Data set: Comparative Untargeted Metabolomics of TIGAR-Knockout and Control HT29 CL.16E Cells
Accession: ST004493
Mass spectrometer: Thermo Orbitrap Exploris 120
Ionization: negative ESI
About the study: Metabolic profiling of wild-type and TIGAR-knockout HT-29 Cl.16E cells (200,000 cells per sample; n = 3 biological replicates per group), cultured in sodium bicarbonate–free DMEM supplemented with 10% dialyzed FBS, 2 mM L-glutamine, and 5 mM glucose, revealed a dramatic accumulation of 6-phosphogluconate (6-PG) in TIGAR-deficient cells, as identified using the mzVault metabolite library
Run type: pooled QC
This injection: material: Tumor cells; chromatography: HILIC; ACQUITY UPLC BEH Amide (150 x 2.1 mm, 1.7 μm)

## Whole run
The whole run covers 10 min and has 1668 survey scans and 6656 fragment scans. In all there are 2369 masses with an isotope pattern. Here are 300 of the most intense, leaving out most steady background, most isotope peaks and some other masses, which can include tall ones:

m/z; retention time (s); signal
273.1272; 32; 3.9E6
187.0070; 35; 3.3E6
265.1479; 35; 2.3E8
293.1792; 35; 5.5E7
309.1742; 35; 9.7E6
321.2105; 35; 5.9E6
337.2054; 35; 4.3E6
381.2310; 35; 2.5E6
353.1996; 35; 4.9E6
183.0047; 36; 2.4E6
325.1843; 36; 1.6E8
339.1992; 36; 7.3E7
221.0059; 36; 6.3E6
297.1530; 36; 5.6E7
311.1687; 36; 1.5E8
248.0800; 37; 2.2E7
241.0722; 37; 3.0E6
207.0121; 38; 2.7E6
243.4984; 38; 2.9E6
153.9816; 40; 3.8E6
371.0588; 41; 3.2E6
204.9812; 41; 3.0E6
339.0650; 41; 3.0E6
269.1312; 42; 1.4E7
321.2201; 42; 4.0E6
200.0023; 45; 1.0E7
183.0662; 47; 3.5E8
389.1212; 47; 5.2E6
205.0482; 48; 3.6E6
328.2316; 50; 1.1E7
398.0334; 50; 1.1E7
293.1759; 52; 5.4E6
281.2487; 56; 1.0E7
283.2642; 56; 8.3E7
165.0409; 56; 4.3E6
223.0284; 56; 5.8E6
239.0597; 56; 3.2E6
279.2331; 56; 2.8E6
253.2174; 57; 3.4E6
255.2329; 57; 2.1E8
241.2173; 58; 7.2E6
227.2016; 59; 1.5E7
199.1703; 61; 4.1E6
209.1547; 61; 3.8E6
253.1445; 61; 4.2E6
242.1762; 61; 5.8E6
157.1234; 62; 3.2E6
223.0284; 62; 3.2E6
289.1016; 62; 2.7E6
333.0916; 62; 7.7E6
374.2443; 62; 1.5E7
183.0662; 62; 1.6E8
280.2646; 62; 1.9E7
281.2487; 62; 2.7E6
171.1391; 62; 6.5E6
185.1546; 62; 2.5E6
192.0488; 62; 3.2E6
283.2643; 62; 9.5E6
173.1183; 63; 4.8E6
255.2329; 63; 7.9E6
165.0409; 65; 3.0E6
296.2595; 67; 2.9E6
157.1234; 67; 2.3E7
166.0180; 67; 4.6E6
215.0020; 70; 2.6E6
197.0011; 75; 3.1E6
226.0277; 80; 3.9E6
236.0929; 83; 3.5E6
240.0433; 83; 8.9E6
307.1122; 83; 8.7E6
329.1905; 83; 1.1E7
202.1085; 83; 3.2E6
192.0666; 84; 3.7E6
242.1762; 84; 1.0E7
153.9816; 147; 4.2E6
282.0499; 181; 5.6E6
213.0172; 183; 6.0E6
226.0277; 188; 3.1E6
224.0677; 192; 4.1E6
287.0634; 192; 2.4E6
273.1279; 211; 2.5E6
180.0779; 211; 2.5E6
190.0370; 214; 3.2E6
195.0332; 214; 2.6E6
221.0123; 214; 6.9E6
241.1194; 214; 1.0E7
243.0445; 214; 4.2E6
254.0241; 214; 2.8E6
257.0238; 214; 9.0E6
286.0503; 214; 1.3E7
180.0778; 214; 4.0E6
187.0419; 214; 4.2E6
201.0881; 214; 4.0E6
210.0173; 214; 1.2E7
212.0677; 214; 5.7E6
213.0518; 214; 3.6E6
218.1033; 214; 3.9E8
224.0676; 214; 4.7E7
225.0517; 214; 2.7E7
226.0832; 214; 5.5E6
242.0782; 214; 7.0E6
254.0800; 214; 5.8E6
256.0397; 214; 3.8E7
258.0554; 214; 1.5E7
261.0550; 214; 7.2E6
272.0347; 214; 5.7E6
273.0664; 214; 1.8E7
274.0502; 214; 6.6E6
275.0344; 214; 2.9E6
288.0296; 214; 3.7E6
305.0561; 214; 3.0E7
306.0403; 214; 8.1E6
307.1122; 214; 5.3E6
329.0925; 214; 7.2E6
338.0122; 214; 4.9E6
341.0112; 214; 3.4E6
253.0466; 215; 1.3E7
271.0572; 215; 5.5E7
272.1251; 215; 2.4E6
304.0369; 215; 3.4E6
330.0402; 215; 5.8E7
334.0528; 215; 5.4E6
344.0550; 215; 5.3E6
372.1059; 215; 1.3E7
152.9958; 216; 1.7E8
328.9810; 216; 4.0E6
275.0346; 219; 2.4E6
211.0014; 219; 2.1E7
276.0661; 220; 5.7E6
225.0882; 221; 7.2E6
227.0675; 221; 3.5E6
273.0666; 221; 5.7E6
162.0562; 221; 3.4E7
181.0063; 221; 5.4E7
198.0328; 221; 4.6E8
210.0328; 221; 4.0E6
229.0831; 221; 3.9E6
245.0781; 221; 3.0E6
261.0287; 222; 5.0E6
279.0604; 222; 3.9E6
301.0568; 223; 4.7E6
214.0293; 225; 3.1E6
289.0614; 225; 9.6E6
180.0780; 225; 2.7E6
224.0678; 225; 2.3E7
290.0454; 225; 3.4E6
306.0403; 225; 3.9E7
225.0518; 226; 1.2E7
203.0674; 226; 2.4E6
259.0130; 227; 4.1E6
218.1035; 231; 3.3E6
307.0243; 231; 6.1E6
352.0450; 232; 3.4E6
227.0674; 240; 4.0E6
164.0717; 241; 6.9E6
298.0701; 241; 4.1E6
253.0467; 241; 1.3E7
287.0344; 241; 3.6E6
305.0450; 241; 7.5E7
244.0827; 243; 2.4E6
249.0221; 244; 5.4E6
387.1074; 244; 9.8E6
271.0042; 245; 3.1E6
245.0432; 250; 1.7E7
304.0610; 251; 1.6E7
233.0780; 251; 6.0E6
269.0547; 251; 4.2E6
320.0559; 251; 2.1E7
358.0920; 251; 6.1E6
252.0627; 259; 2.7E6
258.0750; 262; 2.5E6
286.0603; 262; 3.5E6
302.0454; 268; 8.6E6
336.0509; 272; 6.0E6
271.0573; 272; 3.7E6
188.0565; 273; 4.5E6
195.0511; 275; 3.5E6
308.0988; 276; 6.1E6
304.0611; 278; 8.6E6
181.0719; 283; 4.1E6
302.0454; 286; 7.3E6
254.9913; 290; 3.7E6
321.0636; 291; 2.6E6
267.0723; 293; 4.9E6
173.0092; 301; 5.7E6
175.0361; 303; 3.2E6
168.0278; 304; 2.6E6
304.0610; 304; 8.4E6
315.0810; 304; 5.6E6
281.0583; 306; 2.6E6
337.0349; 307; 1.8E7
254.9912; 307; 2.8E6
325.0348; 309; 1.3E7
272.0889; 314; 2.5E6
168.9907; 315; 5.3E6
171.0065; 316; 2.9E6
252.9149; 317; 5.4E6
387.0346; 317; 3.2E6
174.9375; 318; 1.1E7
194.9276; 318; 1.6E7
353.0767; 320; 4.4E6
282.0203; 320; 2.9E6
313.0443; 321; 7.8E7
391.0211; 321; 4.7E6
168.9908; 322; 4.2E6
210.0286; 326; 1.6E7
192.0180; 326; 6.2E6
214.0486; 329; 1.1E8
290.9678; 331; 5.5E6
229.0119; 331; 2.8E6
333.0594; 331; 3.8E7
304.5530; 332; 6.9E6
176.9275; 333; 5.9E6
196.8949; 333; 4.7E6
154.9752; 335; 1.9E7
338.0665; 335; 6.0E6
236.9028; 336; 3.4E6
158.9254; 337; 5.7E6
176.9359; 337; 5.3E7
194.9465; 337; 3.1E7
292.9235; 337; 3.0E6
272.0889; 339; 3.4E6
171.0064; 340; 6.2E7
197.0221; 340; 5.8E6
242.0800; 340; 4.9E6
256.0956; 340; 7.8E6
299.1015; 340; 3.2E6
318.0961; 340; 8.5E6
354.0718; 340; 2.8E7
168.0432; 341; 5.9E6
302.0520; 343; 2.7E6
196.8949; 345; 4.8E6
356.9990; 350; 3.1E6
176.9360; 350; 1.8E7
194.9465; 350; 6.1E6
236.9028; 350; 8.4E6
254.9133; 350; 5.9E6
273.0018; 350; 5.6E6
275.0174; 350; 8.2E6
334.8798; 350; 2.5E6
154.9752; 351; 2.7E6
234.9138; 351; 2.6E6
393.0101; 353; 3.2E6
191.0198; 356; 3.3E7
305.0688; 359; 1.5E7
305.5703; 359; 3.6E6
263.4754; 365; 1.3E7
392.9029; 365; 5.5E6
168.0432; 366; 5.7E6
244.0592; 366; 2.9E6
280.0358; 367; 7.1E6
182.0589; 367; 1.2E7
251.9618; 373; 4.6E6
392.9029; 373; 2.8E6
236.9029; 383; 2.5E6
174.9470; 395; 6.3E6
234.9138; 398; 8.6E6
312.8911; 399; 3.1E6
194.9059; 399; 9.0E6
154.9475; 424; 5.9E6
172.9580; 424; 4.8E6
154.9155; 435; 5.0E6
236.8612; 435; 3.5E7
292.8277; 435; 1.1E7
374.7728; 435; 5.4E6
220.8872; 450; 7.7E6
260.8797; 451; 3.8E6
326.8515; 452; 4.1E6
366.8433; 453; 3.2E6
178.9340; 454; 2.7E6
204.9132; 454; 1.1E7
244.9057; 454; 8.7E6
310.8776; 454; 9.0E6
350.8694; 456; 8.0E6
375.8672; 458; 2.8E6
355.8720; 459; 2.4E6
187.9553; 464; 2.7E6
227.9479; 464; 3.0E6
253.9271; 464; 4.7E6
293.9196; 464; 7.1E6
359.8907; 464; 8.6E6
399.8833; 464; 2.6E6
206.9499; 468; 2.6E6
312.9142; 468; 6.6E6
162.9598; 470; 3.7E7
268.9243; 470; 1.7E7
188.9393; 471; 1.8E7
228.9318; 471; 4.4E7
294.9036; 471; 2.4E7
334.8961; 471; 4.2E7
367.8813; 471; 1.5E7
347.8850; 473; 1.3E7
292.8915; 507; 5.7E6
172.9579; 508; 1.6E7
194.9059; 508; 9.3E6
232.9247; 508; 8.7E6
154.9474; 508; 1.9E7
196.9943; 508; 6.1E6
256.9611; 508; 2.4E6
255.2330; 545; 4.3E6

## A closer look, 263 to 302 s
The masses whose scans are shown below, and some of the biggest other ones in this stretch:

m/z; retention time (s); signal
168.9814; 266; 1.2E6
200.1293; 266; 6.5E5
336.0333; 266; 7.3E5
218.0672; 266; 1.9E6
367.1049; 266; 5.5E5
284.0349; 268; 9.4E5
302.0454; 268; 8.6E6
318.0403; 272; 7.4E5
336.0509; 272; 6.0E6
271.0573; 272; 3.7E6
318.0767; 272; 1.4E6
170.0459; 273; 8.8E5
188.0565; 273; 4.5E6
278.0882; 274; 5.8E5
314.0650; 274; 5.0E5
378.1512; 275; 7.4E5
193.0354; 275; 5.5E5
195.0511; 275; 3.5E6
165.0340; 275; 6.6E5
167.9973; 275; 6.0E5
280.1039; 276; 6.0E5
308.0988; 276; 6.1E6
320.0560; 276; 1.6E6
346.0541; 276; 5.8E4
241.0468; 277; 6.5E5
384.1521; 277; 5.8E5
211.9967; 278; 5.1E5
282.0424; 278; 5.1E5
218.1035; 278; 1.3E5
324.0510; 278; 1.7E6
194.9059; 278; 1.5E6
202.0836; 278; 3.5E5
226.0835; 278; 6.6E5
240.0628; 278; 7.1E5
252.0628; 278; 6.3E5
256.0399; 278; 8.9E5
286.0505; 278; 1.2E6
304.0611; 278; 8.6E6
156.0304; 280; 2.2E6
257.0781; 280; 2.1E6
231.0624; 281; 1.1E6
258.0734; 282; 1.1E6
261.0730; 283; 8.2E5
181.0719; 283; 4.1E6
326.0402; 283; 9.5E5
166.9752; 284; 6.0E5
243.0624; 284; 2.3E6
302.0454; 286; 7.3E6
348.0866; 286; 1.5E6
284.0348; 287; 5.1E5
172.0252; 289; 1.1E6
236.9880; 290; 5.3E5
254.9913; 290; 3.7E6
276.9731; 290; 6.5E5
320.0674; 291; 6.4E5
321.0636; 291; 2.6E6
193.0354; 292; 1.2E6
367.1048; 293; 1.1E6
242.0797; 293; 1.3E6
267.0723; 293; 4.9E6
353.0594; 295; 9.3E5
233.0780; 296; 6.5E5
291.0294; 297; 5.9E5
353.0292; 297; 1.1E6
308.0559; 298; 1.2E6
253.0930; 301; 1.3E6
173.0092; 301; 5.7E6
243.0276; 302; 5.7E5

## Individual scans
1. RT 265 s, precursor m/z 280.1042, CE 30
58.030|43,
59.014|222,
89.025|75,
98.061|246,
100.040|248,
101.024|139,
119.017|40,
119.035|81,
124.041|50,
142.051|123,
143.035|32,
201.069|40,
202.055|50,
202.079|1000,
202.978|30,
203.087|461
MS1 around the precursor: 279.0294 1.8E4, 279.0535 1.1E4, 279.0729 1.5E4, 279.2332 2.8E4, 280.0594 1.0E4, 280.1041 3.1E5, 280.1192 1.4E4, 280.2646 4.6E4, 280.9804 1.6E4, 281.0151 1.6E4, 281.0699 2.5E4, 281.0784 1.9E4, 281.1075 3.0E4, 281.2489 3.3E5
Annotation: Losses from the precursor: C6H12O6 to 100.040. Best ion formula, uncertain: C10H18NO8-. This ion alone may not settle the call. Some main peaks are unassigned, so the spectrum may be mixed.

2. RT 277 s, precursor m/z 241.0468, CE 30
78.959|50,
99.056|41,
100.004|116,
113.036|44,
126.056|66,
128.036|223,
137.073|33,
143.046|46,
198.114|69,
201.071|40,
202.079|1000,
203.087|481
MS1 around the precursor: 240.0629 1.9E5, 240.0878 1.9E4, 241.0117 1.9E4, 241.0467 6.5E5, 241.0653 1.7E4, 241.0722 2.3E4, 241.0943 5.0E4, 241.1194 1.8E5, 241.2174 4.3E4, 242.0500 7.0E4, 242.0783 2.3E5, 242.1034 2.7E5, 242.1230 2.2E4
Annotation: Composition C9H9N2O6-; not identified further. A better scan would help confirm this. Some main peaks are unassigned, so the spectrum may be mixed.

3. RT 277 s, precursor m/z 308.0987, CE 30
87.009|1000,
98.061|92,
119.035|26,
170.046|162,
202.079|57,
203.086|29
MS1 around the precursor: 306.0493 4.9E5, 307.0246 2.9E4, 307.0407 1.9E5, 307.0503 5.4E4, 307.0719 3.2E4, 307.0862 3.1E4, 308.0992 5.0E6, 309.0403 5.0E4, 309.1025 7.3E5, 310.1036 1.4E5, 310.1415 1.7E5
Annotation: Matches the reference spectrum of N-acetylneuraminate. Formula C11H19NO9, ion [M-H]-, structure CC(=O)NC1C(O)CC(O)(C(=O)O)OC1C(O)C(O)CO. Could also be Aceneuramic acid (CC(=O)NC(C(O)CC(=O)C(=O)O)C(O)C(O)C(O)CO).

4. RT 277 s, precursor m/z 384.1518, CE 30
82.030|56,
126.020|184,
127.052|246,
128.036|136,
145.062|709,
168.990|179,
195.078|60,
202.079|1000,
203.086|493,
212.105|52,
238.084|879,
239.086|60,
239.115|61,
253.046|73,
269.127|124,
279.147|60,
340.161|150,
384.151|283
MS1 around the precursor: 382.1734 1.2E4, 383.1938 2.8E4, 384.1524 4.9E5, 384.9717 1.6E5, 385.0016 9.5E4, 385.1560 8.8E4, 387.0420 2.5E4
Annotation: Losses from the precursor: CO2 to 340.161. Small ions: 145.062 C5H9N2O3-, 128.036 C5H6NO3-, 127.052 C5H7N2O2-, 126.020 C5H4NO3-, 82.030 C4H4NO-. Formula: undetermined. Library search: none.

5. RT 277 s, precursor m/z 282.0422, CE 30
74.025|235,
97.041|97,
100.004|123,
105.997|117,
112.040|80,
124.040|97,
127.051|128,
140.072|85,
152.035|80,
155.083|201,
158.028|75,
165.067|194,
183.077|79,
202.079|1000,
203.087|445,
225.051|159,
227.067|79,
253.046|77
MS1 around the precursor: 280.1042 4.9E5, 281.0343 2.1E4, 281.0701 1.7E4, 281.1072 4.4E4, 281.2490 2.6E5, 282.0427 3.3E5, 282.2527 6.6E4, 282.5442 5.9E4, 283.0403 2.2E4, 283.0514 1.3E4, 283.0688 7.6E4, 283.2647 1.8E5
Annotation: Small ions: 140.072 C7H10NO2-, 124.040 C6H6NO2-, 112.040 C5H6NO2-, 100.004 C3H2NO3-, 74.025 C2H4NO2-. Formula: undetermined. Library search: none. The spectrum may be mixed.

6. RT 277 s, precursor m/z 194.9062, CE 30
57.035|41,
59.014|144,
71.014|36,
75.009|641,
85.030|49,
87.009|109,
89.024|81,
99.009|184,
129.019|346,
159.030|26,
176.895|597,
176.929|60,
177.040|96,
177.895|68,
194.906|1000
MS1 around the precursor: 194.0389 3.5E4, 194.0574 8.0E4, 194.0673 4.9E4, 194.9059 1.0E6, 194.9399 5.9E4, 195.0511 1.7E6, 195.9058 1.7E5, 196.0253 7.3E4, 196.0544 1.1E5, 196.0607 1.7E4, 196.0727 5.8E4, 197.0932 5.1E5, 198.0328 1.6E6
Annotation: Losses from the precursor: H2O to 176.895. Formula: undetermined. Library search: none. The spectrum may be mixed.

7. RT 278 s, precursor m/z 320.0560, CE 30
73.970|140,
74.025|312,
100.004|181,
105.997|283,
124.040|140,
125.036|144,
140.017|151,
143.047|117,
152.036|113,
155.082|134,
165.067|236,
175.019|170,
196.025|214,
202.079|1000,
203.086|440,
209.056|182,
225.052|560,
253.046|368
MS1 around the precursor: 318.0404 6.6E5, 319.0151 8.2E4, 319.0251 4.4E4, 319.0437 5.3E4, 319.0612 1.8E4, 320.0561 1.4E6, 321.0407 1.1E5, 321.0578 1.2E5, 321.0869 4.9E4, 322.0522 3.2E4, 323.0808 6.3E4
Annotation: Composition C10H14N3O7S-; not identified further.

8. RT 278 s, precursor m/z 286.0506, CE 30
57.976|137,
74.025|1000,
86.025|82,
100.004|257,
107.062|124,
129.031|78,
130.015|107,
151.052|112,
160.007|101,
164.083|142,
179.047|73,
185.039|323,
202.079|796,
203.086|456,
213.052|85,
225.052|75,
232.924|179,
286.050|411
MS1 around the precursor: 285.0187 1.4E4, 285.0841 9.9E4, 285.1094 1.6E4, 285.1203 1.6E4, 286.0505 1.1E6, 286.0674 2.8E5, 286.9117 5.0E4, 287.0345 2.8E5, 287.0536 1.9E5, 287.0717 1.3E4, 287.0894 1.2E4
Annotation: Small ions: 107.062 C6H7N2-, 100.004 C3H2NO3-, 86.025 C3H4NO2-, 74.025 C2H4NO2-. Formula: undetermined. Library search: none.

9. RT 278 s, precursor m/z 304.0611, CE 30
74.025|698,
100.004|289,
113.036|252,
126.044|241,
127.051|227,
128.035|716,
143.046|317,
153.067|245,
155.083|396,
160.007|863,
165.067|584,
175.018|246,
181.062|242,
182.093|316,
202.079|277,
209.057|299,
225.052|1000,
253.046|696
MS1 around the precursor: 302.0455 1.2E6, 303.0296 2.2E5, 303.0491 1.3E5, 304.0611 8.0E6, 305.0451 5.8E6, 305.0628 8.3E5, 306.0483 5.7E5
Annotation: Assigned ions: 225.052 C9H9N2O5-, 160.007 C5H6NO3S-, 128.035 C5H6NO3-, 74.025 C2H4NO2-. Best formula C10H15N3O6S as [M-H]-; not identified further.

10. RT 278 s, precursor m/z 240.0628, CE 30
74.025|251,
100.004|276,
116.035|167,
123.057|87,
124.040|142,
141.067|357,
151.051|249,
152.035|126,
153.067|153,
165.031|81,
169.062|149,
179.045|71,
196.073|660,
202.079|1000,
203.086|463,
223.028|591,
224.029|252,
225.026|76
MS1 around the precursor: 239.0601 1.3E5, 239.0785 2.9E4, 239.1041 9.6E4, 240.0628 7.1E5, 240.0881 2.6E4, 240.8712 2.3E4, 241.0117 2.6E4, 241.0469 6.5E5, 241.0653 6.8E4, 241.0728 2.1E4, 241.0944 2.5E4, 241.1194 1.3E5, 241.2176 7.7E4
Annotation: Losses from the precursor: CO2 to 196.073. Small ions: 153.067 C7H9N2O2-, 141.067 C6H9N2O2-, 116.035 C4H6NO3-, 100.004 C3H2NO3-, 74.025 C2H4NO2-. Formula: undetermined. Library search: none.

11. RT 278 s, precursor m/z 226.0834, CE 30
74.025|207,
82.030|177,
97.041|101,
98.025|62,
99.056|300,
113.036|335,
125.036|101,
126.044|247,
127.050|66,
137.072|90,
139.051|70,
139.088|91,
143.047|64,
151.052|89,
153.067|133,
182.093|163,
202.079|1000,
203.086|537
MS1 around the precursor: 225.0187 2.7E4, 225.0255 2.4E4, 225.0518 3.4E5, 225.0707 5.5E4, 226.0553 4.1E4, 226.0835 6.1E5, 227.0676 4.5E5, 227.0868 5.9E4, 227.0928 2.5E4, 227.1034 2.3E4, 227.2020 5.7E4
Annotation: Losses from the precursor: CO2 to 182.093, C5H7NO3 to 97.041. Assigned ions: 182.093 C8H12N3O2-, 153.067 C7H9N2O2-, 113.036 C4H5N2O2-, 99.056 C4H7N2O-, 82.030 C4H4NO-, 74.025 C2H4NO2-. Best ion formula, uncertain: C9H12N3O4-.

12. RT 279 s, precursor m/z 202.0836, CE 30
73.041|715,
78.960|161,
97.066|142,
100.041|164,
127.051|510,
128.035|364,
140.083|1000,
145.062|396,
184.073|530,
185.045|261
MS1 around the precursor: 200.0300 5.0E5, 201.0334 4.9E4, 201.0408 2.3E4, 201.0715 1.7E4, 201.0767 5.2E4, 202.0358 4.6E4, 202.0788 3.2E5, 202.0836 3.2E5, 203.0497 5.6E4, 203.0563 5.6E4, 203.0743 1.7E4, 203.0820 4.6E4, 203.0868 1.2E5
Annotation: Losses from the precursor: H2O to 184.073, C2H5NO2 to 127.051, C5H7NO3 to 73.041. Small ions: 145.062 C5H9N2O3-, 140.083 C6H10N3O-, 128.035 C5H6NO3-, 127.051 C5H7N2O2-, 73.041 C2H5N2O-. Formula: undetermined. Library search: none. The spectrum may be mixed.

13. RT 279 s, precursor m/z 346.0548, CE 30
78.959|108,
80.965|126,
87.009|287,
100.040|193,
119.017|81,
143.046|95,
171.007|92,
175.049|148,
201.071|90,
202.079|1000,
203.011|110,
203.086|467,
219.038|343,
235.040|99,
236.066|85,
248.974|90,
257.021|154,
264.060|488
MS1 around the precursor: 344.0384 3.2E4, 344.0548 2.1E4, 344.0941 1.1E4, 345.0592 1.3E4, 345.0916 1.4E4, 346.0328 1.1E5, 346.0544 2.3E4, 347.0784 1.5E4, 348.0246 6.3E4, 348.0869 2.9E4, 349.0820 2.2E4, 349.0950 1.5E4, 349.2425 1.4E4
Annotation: Best ion formula, uncertain: C10H13N5O7P-. A better scan would help confirm this. The spectrum may be mixed.

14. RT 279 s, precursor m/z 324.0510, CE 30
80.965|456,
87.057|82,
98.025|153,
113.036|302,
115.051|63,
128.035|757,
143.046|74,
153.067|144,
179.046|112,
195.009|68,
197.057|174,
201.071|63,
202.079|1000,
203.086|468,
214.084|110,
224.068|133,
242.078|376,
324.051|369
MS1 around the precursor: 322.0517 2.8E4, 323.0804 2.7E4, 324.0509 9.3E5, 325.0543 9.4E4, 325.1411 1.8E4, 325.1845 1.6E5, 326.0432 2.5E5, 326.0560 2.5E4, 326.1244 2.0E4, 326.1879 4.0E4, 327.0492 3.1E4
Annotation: Small ions: 153.067 C7H9N2O2-, 128.035 C5H6NO3-, 113.036 C4H5N2O2-, 98.025 C4H4NO2-, 87.057 C3H7N2O-. Formula: undetermined. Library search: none.

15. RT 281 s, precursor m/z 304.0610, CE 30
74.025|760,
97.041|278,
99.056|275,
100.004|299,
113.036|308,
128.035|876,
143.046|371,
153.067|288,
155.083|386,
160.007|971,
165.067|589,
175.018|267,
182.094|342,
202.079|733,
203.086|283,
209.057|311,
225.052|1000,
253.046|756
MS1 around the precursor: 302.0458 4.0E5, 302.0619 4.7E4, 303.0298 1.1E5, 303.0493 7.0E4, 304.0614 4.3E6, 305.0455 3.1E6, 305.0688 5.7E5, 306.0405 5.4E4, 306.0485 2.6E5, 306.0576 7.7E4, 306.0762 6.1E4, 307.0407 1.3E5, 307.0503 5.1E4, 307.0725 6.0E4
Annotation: Losses from the precursor: C5H7NO3 to 175.018. Small ions: 155.083 C7H11N2O2-, 143.046 C5H7N2O3-, 128.035 C5H6NO3-, 113.036 C4H5N2O2-, 74.025 C2H4NO2-. Ranked ion formulas (unconfirmed): C10H14N3O6S-, score 0.78. If right, neutral C10H15N3O6S, [M-H]-. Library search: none.

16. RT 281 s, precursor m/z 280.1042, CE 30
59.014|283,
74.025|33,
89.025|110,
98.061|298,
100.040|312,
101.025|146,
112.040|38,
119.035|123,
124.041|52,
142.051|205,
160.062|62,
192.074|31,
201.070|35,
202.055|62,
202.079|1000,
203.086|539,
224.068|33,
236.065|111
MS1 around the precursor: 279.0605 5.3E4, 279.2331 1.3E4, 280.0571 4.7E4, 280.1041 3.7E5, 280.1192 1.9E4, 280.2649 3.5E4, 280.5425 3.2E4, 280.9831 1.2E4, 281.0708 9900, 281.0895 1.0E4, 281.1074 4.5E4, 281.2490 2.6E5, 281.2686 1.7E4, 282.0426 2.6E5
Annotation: Losses from the precursor: C6H12O6 to 100.040. Small ions: 142.051 C6H8NO3-, 101.025 C4H5O3-, 100.040 C4H6NO2-, 98.061 C5H8NO-, 59.014 C2H3O2-. Formula: undetermined. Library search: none.

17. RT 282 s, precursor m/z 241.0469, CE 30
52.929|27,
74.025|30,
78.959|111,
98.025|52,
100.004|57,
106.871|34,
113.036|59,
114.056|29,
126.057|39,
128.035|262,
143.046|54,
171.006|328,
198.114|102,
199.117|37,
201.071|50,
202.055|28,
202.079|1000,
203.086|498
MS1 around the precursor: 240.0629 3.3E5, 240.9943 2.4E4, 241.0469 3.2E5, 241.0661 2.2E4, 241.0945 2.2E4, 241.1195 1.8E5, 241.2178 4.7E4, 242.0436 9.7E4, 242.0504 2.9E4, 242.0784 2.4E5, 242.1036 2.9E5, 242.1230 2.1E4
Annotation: Composition C9H9N2O6-; not identified further. A better scan would help confirm this. Some main peaks are unassigned, so the spectrum may be mixed. The spectrum may be mixed.

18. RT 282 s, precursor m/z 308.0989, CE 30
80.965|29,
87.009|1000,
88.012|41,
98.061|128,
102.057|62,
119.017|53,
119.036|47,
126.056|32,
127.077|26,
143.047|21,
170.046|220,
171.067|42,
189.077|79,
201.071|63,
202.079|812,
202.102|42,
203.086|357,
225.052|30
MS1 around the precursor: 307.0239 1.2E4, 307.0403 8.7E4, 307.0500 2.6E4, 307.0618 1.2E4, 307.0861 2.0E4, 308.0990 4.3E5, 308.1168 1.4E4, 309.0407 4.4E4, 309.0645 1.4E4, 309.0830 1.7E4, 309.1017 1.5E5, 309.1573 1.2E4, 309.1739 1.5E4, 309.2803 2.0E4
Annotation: Small ions: 170.046 C7H8NO4-, 98.061 C5H8NO-, 87.009 C3H3O3-. Formula: undetermined. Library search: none.

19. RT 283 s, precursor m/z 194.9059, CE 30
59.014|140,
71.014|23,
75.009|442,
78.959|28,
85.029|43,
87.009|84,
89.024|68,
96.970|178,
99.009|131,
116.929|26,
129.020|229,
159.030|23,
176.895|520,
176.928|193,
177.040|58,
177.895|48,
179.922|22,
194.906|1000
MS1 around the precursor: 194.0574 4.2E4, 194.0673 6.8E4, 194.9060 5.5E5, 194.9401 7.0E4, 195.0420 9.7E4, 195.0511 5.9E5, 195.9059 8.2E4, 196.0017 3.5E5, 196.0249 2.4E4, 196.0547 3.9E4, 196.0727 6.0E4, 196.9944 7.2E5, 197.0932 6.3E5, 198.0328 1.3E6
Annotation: Losses from the precursor: H2O to 176.895. Formula: undetermined. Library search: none. The spectrum may be mixed.

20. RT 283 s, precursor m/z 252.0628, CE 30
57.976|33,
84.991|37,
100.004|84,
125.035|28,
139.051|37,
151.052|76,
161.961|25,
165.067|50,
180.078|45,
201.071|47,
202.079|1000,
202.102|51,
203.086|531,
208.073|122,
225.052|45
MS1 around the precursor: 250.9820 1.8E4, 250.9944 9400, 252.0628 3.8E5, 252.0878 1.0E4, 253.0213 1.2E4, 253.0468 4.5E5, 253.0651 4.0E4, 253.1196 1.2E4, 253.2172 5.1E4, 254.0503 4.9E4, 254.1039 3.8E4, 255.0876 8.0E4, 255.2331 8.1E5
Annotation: Losses from the precursor: CO2 to 208.073. Small ions: 100.004 C3H2NO3-. Formula: undetermined. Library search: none.

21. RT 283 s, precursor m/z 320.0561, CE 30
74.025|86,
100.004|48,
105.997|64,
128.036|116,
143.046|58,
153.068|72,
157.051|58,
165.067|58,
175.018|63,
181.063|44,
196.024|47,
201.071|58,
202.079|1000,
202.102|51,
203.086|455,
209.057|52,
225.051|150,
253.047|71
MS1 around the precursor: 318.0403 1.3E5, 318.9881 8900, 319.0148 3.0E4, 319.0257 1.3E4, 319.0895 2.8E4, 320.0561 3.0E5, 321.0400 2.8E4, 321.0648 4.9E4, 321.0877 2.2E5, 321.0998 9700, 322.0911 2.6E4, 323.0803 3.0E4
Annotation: Composition C10H14N3O7S-; not identified further. A better scan would help confirm this.

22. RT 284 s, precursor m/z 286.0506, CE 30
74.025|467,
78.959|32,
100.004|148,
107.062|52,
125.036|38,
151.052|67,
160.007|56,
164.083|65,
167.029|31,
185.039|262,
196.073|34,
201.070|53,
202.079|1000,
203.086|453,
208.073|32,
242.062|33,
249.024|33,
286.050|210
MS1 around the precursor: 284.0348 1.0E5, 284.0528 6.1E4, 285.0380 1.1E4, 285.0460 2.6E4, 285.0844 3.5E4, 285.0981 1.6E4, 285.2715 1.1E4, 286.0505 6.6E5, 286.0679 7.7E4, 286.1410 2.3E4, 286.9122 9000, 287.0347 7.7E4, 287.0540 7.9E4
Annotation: Small ions: 107.062 C6H7N2-, 100.004 C3H2NO3-, 74.025 C2H4NO2-. Formula: undetermined. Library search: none.

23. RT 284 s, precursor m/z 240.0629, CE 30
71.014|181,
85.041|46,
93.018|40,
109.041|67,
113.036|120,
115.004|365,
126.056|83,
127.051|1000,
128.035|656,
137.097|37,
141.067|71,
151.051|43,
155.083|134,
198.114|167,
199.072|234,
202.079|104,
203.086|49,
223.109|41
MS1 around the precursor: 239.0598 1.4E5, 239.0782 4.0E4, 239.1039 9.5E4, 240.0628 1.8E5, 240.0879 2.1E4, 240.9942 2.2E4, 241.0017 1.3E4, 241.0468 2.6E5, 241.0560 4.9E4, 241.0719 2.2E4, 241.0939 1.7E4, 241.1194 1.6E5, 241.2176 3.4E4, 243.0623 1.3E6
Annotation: Small ions: 128.035 C5H6NO3-, 127.051 C5H7N2O2-, 115.004 C4H3O4-, 113.036 C4H5N2O2-, 71.014 C3H3O2-. Ranked ion formulas (unconfirmed): C9H10N3O5-, score 0.46. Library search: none.

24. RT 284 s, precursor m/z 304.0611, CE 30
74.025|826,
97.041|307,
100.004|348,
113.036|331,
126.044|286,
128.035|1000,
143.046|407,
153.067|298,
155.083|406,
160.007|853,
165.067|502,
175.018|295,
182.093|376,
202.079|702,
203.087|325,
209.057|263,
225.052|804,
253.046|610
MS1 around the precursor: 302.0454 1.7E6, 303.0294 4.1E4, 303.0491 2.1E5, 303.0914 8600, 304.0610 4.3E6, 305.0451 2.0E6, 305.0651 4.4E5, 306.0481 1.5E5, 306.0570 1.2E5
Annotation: Losses from the precursor: C5H7NO3 to 175.018. Small ions: 155.083 C7H11N2O2-, 143.046 C5H7N2O3-, 128.035 C5H6NO3-, 100.004 C3H2NO3-, 74.025 C2H4NO2-. Ranked ion formulas (unconfirmed): C10H14N3O6S-, score 0.90. If right, neutral C10H15N3O6S, [M-H]-. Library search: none.

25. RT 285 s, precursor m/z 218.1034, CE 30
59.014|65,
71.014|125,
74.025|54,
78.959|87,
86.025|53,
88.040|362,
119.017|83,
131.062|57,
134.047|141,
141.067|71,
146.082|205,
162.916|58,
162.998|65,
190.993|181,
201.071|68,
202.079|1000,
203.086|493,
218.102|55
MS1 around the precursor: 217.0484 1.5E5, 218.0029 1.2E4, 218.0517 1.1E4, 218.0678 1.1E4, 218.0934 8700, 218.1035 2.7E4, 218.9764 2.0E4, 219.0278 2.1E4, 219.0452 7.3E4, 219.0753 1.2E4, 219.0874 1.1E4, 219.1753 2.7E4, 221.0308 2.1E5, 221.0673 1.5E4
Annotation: Peaks explained: 146.082 C6H12NO3-, 88.040 C3H6NO2-, 86.025 C3H4NO2-, 74.025 C2H4NO2-, 71.014 C3H3O2-, 59.014 C2H3O2-. C9H16NO5-; most likely C9H17NO5 as [M-H]-. No structure assigned. Some main peaks are unassigned, so the spectrum may be mixed. The spectrum may be mixed.

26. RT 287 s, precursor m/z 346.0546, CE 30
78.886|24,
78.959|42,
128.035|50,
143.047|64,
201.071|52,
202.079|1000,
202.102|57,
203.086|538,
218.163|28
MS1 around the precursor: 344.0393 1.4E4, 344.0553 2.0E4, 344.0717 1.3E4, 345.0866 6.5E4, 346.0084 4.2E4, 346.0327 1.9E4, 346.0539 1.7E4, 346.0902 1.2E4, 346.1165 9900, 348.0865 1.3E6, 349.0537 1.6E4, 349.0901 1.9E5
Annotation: Best ion formula, uncertain: C10H13N5O7P-. Some main peaks are unassigned, so the spectrum may be mixed. The spectrum may be mixed.

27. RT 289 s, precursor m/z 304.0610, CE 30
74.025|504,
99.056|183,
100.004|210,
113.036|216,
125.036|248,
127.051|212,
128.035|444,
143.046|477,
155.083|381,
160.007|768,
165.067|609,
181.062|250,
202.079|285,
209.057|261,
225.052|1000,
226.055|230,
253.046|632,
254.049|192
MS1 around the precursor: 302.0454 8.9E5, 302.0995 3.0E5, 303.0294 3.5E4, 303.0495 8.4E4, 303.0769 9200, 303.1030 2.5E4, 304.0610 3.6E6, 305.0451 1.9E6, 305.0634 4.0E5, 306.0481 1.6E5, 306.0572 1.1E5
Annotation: Best ion formula, uncertain: C10H14N3O6S-. A better scan would help confirm this.

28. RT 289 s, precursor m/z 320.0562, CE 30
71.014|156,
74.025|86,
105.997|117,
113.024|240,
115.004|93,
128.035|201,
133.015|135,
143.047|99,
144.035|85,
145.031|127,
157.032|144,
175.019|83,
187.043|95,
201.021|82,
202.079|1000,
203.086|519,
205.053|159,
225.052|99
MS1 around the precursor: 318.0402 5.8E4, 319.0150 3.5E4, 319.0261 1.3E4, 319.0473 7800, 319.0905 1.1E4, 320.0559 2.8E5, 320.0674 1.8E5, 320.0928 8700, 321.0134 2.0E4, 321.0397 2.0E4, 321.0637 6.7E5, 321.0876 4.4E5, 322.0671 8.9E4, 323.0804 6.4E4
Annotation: Composition C10H14N3O7S-; not identified further. A better scan would help confirm this.

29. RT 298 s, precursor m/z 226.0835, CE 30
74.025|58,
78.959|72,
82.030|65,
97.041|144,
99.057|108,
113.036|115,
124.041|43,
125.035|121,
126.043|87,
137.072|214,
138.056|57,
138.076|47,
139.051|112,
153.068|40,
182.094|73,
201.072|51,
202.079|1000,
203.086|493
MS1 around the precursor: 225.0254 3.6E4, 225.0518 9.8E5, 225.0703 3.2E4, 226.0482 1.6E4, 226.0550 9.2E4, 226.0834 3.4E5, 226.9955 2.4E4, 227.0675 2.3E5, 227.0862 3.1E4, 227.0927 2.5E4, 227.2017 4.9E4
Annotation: Losses from the precursor: C5H7NO3 to 97.041. Assigned product ions: 137.072 C7H9N2O-, 125.035 C5H5N2O2-, 97.041 C4H5N2O-. Best ion formula, uncertain: C9H12N3O4-. Some main peaks are unassigned, so the spectrum may be mixed.

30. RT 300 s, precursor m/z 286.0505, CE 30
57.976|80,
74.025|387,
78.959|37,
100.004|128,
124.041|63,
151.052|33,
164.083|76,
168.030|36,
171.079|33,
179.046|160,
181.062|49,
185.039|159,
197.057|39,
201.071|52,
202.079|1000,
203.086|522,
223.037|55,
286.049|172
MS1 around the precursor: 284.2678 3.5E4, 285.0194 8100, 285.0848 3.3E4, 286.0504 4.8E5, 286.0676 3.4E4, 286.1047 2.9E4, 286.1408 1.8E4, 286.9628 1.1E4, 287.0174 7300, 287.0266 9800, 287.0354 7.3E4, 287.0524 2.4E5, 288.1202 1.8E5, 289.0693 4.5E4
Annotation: Small ions: 124.041 C6H6NO2-, 100.004 C3H2NO3-, 74.025 C2H4NO2-. Formula: undetermined. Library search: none.

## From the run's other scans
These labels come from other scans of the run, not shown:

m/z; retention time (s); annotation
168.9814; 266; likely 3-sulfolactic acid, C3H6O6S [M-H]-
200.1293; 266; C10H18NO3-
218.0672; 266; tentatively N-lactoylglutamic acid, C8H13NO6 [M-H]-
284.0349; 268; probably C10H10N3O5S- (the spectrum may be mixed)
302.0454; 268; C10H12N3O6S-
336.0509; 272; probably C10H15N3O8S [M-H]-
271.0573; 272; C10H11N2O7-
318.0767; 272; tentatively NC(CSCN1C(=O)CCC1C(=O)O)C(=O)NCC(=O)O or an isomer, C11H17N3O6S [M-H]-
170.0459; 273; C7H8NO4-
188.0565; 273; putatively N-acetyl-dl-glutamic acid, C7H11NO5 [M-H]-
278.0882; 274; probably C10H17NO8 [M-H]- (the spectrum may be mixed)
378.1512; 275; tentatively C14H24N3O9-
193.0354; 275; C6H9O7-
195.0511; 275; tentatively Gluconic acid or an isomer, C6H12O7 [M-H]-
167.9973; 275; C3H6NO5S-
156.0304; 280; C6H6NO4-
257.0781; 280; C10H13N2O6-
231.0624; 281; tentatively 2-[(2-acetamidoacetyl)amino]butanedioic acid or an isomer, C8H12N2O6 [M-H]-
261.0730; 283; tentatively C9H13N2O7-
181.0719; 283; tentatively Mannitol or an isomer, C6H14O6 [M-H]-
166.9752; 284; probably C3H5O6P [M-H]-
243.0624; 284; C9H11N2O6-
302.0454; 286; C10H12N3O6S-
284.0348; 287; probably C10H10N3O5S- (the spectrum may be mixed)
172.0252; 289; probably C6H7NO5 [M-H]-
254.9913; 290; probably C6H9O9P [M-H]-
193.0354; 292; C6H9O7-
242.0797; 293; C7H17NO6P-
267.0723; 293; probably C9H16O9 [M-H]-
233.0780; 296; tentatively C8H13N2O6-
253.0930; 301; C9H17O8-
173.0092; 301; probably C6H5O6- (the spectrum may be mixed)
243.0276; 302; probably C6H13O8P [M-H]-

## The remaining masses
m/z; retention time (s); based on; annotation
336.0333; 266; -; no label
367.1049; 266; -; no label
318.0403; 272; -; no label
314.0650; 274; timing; probably [M+Cl]- of the molecule that gives 278.0882 (C10H17NO8)
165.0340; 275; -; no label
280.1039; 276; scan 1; tentatively C10H18NO8- (the spectrum may be mixed)
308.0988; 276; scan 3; putatively N-acetylneuraminate or an isomer, C11H19NO9 [M-H]-
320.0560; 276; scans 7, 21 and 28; C10H14N3O7S-
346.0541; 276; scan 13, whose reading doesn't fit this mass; no label
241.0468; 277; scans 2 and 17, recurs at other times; probably C9H9N2O6- (the spectrum may be mixed) (perhaps background, or a peak's tail)
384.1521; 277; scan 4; no label
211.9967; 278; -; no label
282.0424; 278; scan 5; no label
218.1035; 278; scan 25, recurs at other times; probably C9H17NO5 [M-H]- (the spectrum may be mixed) (perhaps background, or a peak's tail)
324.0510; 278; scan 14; no label
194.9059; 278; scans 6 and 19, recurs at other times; no label (perhaps background, or a peak's tail)
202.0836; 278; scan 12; no label
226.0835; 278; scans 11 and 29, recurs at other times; tentatively C9H12N3O4- (perhaps background, or a peak's tail)
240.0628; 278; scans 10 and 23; no label
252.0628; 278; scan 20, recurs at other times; no label (perhaps background, or a peak's tail)
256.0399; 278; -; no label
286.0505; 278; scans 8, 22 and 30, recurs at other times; no label (perhaps background, or a peak's tail)
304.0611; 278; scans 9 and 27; probably C10H15N3O6S [M-H]-
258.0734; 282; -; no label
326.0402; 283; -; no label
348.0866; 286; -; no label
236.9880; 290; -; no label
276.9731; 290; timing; probably [M+Na-2H]- of the molecule that gives 254.9913 (C6H9O9P)
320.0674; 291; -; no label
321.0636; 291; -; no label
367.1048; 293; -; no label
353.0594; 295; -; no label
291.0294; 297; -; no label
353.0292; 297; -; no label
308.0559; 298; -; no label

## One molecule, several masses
- At 274 s, 2 masses probably come from one molecule, C10H17NO8: 278.0882 [M-H]- and 314.0650 [M+Cl]-.
- At 290 s, 2 masses probably come from one molecule, C6H9O9P: 254.9913 [M-H]- and 276.9731 [M+Na-2H]-.